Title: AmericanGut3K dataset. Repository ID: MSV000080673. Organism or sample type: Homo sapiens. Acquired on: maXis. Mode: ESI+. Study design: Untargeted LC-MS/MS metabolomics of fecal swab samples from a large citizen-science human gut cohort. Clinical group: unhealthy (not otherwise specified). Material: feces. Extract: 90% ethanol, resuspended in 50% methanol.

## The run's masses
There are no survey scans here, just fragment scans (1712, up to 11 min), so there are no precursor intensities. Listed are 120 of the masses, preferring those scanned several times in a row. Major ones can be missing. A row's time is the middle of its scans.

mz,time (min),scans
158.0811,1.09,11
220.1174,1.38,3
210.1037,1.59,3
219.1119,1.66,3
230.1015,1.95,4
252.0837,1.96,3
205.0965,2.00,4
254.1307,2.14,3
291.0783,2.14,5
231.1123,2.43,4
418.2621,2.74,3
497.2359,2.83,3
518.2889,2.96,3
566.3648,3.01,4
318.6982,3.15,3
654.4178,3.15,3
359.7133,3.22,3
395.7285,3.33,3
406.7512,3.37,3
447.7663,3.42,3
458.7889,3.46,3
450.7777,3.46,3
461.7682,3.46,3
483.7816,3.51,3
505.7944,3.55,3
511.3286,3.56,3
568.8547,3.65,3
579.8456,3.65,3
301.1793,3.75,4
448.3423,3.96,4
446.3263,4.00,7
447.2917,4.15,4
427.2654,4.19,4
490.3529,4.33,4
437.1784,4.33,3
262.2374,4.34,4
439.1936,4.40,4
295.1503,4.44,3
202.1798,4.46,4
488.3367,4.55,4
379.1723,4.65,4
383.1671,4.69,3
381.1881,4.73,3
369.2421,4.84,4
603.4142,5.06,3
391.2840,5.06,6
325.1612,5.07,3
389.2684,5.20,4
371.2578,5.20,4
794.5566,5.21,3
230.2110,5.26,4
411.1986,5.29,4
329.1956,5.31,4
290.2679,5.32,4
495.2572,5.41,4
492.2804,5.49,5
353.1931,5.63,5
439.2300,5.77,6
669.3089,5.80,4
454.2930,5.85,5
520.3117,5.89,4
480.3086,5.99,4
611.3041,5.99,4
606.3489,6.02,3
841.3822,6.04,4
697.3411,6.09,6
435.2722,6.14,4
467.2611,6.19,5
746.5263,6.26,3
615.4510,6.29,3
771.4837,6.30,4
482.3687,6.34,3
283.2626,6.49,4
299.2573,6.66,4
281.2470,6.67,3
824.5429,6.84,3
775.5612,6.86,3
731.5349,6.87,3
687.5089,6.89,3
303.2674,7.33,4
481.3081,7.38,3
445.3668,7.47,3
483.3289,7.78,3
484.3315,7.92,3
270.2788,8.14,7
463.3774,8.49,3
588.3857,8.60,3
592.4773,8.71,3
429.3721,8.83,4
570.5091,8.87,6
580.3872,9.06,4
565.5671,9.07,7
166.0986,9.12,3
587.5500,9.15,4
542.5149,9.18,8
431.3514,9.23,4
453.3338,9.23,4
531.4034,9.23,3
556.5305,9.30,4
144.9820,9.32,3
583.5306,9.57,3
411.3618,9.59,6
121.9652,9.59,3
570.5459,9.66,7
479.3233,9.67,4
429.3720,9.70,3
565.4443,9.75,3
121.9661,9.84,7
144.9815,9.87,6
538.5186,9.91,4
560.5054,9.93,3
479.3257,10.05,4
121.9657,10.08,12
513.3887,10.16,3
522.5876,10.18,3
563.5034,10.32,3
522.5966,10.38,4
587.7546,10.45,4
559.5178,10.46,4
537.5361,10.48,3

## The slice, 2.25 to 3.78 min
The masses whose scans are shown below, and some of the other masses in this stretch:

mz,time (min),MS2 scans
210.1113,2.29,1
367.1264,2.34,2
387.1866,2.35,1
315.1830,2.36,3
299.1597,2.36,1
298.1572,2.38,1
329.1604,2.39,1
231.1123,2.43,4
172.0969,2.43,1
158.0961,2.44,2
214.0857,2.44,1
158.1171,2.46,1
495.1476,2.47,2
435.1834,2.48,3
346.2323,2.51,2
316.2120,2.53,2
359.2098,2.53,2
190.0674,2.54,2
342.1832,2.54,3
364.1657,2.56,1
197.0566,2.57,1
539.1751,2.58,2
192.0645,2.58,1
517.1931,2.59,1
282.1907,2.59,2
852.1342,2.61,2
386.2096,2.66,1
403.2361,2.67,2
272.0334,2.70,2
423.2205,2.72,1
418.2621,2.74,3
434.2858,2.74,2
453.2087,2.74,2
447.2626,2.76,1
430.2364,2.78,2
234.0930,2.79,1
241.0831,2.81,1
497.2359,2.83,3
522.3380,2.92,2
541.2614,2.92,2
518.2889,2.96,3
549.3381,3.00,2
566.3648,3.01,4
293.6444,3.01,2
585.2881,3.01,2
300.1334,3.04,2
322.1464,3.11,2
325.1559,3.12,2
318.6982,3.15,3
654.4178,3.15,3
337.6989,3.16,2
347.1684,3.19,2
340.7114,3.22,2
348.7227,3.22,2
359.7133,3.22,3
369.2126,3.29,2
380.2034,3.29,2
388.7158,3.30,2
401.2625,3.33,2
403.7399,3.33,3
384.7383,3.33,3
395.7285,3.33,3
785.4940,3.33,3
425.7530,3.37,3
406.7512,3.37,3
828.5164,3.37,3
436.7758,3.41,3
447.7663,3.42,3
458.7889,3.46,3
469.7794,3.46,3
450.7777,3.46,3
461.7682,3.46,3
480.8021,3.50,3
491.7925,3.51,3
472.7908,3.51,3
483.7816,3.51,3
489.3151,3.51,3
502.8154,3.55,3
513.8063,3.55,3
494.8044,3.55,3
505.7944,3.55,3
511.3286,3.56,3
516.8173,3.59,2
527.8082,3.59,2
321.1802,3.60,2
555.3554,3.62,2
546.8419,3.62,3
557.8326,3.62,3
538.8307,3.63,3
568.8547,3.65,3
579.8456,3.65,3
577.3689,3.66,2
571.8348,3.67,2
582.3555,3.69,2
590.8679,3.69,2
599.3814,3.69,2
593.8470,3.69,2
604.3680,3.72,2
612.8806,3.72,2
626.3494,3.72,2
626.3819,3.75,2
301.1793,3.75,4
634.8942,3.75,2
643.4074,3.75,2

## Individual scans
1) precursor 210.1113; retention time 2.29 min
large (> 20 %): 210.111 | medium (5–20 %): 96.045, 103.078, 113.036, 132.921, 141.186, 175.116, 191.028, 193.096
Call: Composition C11H16NO3+; not identified further. A better scan would help confirm this.

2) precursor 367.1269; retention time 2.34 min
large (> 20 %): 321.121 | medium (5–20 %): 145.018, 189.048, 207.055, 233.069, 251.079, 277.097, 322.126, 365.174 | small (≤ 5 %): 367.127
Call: Ion formula probably C20H19N2O5+. A better scan would help confirm this.
Fragment ions: 367.127 C20H19N2O5+ precursor | 321.121 C19H17N2O3+ | 277.097 C17H13N2O2+ | 251.079 C12H13NO5+• | 233.069 C12H11NO4+• | 207.055 C13H7N2O+

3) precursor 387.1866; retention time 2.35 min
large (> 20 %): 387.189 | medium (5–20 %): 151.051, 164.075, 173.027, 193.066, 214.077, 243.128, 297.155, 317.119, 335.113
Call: Ion formula probably C16H27N4O7+. A better scan would help confirm this.

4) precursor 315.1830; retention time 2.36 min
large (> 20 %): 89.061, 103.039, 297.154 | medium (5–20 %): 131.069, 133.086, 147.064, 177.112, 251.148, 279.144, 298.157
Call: Likely magnesium adduct ion: MgC15H31O3S+.

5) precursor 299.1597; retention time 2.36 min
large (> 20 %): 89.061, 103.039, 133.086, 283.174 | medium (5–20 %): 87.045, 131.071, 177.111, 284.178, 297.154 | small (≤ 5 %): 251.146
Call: Fragments with one fitting formula: 131.071 C6H11O3+, 103.039 C4H7O3+, 89.061 C4H9O2+.

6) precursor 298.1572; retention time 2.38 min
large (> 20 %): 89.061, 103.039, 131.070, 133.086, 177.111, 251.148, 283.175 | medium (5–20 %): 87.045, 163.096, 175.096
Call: Fragments with one fitting formula: 89.061 C4H9O2+, 87.045 C4H7O2+.

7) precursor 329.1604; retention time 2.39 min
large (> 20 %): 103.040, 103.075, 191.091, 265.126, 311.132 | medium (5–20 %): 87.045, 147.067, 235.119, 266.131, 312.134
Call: Fragments with one fitting formula: 103.040 C4H7O3+, 87.045 C4H7O2+.

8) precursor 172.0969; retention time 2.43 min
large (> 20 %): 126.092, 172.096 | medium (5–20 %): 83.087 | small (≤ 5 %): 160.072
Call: Likely formula C8H13NO3 ([M+H]+, ion C8H14NO3+). Likely class: Carboxylic acids and derivatives. A better scan would help confirm this.
Fragment ions: 172.096 C8H14NO3+ precursor | 126.092 C7H12NO+

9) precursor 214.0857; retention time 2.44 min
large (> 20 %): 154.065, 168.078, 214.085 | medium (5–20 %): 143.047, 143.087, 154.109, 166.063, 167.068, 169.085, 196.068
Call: Composition C13H12NO2+; not identified further. A better scan would help confirm this.

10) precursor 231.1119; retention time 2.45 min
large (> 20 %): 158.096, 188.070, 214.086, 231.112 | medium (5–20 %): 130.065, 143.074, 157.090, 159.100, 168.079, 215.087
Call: [M+H]+, C13H14N2O2, CC1NC(C(=O)O)Cc2c1[nH]c1ccccc21, Tetrahydroharman-3-carboxylic acid [level 2]. Class: Alkaloids and derivatives / Harmala alkaloids.
Fragment ions: 231.112 C13H15N2O2+ precursor | 214.086 C13H12NO2+ | 188.070 C11H10NO2+ | 158.096 C11H12N+ | 130.065 C9H8N+ indolylmethyl (quinolinium)

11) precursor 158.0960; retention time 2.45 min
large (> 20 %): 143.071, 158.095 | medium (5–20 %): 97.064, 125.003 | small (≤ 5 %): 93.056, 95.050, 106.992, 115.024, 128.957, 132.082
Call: Composition C11H12N+; not identified further. May be an in-source fragment.

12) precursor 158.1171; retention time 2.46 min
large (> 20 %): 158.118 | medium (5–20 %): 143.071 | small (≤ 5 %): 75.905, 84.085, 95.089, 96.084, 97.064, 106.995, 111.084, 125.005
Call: Ion formula probably C8H16NO2+.

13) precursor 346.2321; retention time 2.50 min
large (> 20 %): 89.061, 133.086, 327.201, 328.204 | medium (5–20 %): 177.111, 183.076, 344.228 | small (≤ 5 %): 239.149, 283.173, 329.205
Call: Fragments with one fitting formula: 133.086 C6H13O3+, 89.061 C4H9O2+.

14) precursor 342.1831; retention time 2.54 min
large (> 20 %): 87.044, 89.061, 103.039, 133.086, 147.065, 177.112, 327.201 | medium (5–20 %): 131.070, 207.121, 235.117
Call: Likely magnesium adduct ion: MgC18H28N3S+.

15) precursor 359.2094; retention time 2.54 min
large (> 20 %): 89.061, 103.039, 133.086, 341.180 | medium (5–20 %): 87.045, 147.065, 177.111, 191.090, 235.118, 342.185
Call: Likely magnesium adduct ion: MgC17H35O4S+.

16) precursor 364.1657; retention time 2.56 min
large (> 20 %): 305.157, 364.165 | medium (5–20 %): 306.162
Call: Ion formula probably C21H22N3O3+. A better scan would help confirm this.

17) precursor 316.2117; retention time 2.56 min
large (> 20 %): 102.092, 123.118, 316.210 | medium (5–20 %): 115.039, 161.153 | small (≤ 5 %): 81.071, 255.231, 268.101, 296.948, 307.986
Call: Composition C16H30NO5+; not identified further. A better scan would help confirm this.

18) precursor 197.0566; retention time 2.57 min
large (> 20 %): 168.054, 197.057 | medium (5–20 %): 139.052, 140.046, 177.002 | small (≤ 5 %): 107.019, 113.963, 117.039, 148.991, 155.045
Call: Fragments with one fitting formula: 155.045 C6H7N2O3+.

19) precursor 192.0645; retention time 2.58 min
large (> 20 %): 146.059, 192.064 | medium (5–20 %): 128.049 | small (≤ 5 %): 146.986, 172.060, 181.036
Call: Losses from the precursor: CH2O2 to 146.059, CH2O2 + H2O to 128.049. Candidate ion formulas, none certain: C10H10NO3+, score 0.68. Top candidate: [M+H]+ of C10H9NO3. Assuming C10H10NO3+: fragment formulas: 146.059 C9H8NO+, 128.049 C9H6N+.

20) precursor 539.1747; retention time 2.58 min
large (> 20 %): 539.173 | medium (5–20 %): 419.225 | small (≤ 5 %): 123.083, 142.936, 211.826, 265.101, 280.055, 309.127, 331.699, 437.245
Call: No confident match or formula.

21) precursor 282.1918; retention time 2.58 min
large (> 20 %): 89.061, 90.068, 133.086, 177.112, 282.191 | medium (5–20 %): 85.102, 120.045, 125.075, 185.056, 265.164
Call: Ion formula probably C12H28NO6+. A better scan would help confirm this.
Fragment ions: 282.191 C12H28NO6+ precursor | 265.164 C12H25O6+ | 177.112 C8H17O4+ | 133.086 C6H13O3+ | 120.045 C7H6NO+ | 89.061 C4H9O2+ | 85.102 C6H13+

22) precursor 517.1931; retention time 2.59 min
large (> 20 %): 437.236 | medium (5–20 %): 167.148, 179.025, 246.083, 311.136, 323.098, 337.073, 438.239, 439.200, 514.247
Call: Ion formula probably C18H38NaO13S+. Another ion of the same compound would help confirm this.
Fragment ions: 437.236 C18H38NaO10+

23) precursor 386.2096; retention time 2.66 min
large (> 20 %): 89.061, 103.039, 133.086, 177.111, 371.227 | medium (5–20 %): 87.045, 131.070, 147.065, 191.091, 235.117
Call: Likely magnesium adduct ion: MgC13H34N2O9+.

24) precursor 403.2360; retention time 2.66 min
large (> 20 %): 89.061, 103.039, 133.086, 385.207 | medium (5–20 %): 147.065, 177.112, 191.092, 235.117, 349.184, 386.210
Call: Likely magnesium adduct ion: MgC14H36N4O6Na+.

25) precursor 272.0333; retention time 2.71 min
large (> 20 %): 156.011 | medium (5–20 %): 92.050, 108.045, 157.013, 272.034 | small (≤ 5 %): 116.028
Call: Tentatively sulfamethizole, Cc1nnc(NS(=O)(=O)c2ccc(N)cc2)s1 (C9H10N4O2S2, [M+H]+). The selected precursor is its M+1 isotope peak.

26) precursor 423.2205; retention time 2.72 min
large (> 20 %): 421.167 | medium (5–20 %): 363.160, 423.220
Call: Ion formula probably C26H32ClN2O+. A better scan would help confirm this. Some main peaks are unassigned, so the spectrum may be mixed.

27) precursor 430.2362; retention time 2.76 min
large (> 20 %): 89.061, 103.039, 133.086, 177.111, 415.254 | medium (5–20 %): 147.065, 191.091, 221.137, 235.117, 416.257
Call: Fragments with one fitting formula: 103.039 C4H7O3+, 89.061 C4H9O2+.

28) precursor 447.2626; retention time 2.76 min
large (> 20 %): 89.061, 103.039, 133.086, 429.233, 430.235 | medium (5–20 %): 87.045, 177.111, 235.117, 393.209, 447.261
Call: Fragments with one fitting formula: 103.039 C4H7O3+, 87.045 C4H7O2+.

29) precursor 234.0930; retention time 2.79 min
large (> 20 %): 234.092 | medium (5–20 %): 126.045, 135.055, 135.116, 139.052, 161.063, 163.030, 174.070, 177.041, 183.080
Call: Fragments with one fitting formula: 135.116 C10H15+.

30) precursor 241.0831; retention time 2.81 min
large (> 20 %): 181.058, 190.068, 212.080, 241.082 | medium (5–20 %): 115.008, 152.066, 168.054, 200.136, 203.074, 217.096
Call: Ion formula probably C13H14NaO3+. Another ion of the same compound would help confirm this.

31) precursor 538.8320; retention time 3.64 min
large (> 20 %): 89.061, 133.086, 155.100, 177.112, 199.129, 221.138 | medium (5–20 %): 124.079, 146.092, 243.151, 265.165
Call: Fragments with one fitting formula: 133.086 C6H13O3+.

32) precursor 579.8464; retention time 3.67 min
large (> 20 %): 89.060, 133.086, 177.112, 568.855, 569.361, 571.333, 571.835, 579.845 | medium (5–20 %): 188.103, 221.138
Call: Fragments with one fitting formula: 89.060 C4H9O2+.

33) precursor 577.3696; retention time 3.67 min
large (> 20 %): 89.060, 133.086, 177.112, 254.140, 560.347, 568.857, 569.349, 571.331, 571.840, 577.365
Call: Fragments with one fitting formula: 89.060 C4H9O2+.

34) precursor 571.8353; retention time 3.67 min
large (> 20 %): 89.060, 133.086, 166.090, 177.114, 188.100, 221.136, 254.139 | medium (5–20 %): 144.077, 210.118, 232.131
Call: Fragments with one fitting formula: 89.060 C4H9O2+.

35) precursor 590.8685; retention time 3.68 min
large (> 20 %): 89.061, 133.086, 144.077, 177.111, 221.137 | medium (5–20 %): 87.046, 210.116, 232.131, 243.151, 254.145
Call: Fragments with one fitting formula: 133.086 C6H13O3+, 89.061 C4H9O2+.

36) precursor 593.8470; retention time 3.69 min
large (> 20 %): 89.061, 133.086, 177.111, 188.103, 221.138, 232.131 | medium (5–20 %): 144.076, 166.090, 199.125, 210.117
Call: Fragments with one fitting formula: 144.076 C5H10N3O2+, 133.086 C6H13O3+.

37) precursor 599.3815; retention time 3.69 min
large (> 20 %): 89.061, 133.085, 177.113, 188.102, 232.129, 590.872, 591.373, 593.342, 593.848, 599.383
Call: Fragments with one fitting formula: 89.061 C4H9O2+.

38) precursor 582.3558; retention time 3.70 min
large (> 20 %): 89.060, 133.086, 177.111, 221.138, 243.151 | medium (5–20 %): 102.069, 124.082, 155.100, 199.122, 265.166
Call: Fragments with one fitting formula: 89.060 C4H9O2+.

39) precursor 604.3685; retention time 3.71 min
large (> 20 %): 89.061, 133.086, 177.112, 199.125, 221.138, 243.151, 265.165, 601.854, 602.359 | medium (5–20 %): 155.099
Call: Ion formula probably C30H54NO11+. A better scan would help confirm this.

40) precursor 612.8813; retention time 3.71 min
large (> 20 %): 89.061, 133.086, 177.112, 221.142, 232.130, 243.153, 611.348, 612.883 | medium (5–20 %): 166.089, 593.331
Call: Fragments with one fitting formula: 133.086 C6H13O3+.

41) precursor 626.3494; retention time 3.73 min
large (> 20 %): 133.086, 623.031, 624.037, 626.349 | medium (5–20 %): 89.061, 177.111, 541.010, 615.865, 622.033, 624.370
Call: Ion formula probably C30H53NNaO11+. Another ion of the same compound would help confirm this. Some main peaks are unassigned, so the spectrum may be mixed.

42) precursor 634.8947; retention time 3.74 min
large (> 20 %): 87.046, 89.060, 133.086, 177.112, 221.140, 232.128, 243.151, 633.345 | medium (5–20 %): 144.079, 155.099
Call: Fragments with one fitting formula: 133.086 C6H13O3+, 89.060 C4H9O2+.

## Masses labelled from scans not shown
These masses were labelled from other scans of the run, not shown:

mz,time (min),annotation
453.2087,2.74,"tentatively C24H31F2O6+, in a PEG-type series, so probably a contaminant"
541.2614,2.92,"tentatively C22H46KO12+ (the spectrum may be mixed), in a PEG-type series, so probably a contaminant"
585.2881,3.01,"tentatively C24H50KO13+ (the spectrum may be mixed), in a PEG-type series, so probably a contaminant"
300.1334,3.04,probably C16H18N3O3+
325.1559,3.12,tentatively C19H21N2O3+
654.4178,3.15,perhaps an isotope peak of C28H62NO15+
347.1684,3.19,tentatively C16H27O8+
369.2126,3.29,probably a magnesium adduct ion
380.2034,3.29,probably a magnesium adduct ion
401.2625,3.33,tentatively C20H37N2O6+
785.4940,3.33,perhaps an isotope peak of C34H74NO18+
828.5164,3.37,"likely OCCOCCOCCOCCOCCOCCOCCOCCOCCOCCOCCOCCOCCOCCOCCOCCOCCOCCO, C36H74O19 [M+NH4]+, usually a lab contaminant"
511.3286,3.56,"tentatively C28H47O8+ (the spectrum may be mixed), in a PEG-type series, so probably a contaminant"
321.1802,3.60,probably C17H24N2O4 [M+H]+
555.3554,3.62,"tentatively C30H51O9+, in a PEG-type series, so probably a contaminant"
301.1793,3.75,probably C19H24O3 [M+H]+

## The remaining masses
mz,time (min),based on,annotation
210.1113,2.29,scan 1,probably C11H16NO3+
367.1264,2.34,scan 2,tentatively C20H19N2O5+
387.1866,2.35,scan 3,tentatively C16H27N4O7+
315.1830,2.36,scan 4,"probably a magnesium adduct ion, in a PEG-type series, so probably a contaminant"
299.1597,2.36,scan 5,no label
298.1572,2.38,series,"likely an ethoxylated polymer, in a series 44.026 Da apart in neutral mass"
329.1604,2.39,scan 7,no label
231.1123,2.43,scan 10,"putatively Tetrahydroharman-3-carboxylic acid, C13H14N2O2 [M+H]+"
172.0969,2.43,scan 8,probably C8H13NO3 [M+H]+
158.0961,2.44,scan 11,probably C11H12N+
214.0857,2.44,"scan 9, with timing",probably [M+H-NH3]+ of the molecule that gives 231.1123 (putatively Tetrahydroharman-3-carboxylic acid)
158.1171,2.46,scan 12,tentatively C8H16NO2+
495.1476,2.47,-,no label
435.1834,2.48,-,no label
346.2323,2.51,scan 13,no label
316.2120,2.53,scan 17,probably C16H30NO5+
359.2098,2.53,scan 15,"probably a magnesium adduct ion, in a PEG-type series, so probably a contaminant"
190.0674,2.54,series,"likely an ethoxylated polymer, in a series 44.026 Da apart in neutral mass"
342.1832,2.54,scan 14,"probably a magnesium adduct ion, in a PEG-type series, so probably a contaminant"
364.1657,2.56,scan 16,tentatively C21H22N3O3+
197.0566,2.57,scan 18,no label
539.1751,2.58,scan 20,no label
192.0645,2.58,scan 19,no label
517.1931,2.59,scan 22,tentatively C18H38NaO13S+
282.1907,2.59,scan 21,tentatively C12H28NO6+
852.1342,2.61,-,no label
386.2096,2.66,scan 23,"probably a magnesium adduct ion, in a PEG-type series, so probably a contaminant"
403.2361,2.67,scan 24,"probably a magnesium adduct ion, in a PEG-type series, so probably a contaminant"
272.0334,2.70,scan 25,perhaps an isotope peak of C9H11N4O2S2+
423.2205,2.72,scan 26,tentatively C26H32ClN2O+ (the spectrum may be mixed)
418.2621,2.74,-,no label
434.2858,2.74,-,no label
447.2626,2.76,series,"likely an ethoxylated polymer, in a series 44.026 Da apart in neutral mass"
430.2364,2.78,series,"likely an ethoxylated polymer, in a series 44.026 Da apart in neutral mass"
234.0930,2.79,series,"likely an ethoxylated polymer, in a series 44.026 Da apart in neutral mass"
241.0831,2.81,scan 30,tentatively C13H14NaO3+
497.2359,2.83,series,"likely an ethoxylated polymer, in a series 44.026 Da apart in neutral mass"
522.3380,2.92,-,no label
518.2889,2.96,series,"likely an ethoxylated polymer, in a series 44.026 Da apart in neutral mass"
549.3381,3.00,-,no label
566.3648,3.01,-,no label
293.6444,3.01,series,"likely an ethoxylated polymer, in a series 44.026 Da apart in neutral mass"
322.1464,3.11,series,"likely an ethoxylated polymer, in a series 44.026 Da apart in neutral mass"
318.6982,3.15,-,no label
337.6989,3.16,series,"likely an ethoxylated polymer, in a series 44.026 Da apart in neutral mass"
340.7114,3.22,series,"likely an ethoxylated polymer, in a series 44.026 Da apart in neutral mass"
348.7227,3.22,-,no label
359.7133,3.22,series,"likely an ethoxylated polymer, in a series 44.026 Da apart in neutral mass"
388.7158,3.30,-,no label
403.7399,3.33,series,"likely an ethoxylated polymer, in a series 44.026 Da apart in neutral mass"
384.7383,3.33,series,"likely an ethoxylated polymer, in a series 44.026 Da apart in neutral mass"
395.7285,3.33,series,"likely an ethoxylated polymer, in a series 44.026 Da apart in neutral mass"
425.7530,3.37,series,"likely an ethoxylated polymer, in a series 44.026 Da apart in neutral mass"
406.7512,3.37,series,"likely an ethoxylated polymer, in a series 44.026 Da apart in neutral mass"
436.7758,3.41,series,"likely an ethoxylated polymer, in a series 44.026 Da apart in neutral mass"
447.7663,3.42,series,"likely an ethoxylated polymer, in a series 44.026 Da apart in neutral mass"
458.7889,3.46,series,"likely an ethoxylated polymer, in a series 44.026 Da apart in neutral mass"
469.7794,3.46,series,"likely an ethoxylated polymer, in a series 44.026 Da apart in neutral mass"
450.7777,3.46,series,"likely an ethoxylated polymer, in a series 44.026 Da apart in neutral mass"
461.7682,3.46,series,"likely an ethoxylated polymer, in a series 44.026 Da apart in neutral mass"
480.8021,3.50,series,"likely an ethoxylated polymer, in a series 44.026 Da apart in neutral mass"
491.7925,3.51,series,"likely an ethoxylated polymer, in a series 44.026 Da apart in neutral mass"
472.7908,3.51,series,"likely an ethoxylated polymer, in a series 44.026 Da apart in neutral mass"
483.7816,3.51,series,"likely an ethoxylated polymer, in a series 44.026 Da apart in neutral mass"
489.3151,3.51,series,"likely an ethoxylated polymer, in a series 44.026 Da apart in neutral mass"
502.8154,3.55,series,"likely an ethoxylated polymer, in a series 44.026 Da apart in neutral mass"
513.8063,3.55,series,"likely an ethoxylated polymer, in a series 44.026 Da apart in neutral mass"
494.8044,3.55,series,"likely an ethoxylated polymer, in a series 44.026 Da apart in neutral mass"
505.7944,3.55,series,"likely an ethoxylated polymer, in a series 44.026 Da apart in neutral mass"
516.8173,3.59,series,"likely an ethoxylated polymer, in a series 44.026 Da apart in neutral mass"
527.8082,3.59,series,"likely an ethoxylated polymer, in a series 44.026 Da apart in neutral mass"
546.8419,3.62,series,"likely an ethoxylated polymer, in a series 44.026 Da apart in neutral mass"
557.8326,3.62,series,"likely an ethoxylated polymer, in a series 44.026 Da apart in neutral mass"
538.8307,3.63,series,"likely an ethoxylated polymer, in a series 44.026 Da apart in neutral mass"
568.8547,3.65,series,"likely an ethoxylated polymer, in a series 44.026 Da apart in neutral mass"
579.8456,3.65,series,"likely an ethoxylated polymer, in a series 44.026 Da apart in neutral mass"
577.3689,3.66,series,"likely an ethoxylated polymer, in a series 44.026 Da apart in neutral mass"
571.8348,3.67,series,"likely an ethoxylated polymer, in a series 44.026 Da apart in neutral mass"
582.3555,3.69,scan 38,no label
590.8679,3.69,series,"likely an ethoxylated polymer, in a series 44.026 Da apart in neutral mass"
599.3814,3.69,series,"likely an ethoxylated polymer, in a series 44.026 Da apart in neutral mass"
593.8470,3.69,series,"likely an ethoxylated polymer, in a series 44.026 Da apart in neutral mass"
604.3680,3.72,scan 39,tentatively C30H54NO11+
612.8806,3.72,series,"likely an ethoxylated polymer, in a series 44.026 Da apart in neutral mass"
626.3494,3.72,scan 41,tentatively C30H53NNaO11+ (the spectrum may be mixed)
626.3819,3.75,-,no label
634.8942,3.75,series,"likely an ethoxylated polymer, in a series 44.026 Da apart in neutral mass"
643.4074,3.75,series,"likely an ethoxylated polymer, in a series 44.026 Da apart in neutral mass"

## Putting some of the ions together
- At 2.43 min, 2 masses probably come from one molecule, putatively Tetrahydroharman-3-carboxylic acid (C13H14N2O2): 231.1123 [M+H]+ and 214.0857 [M+H-NH3]+.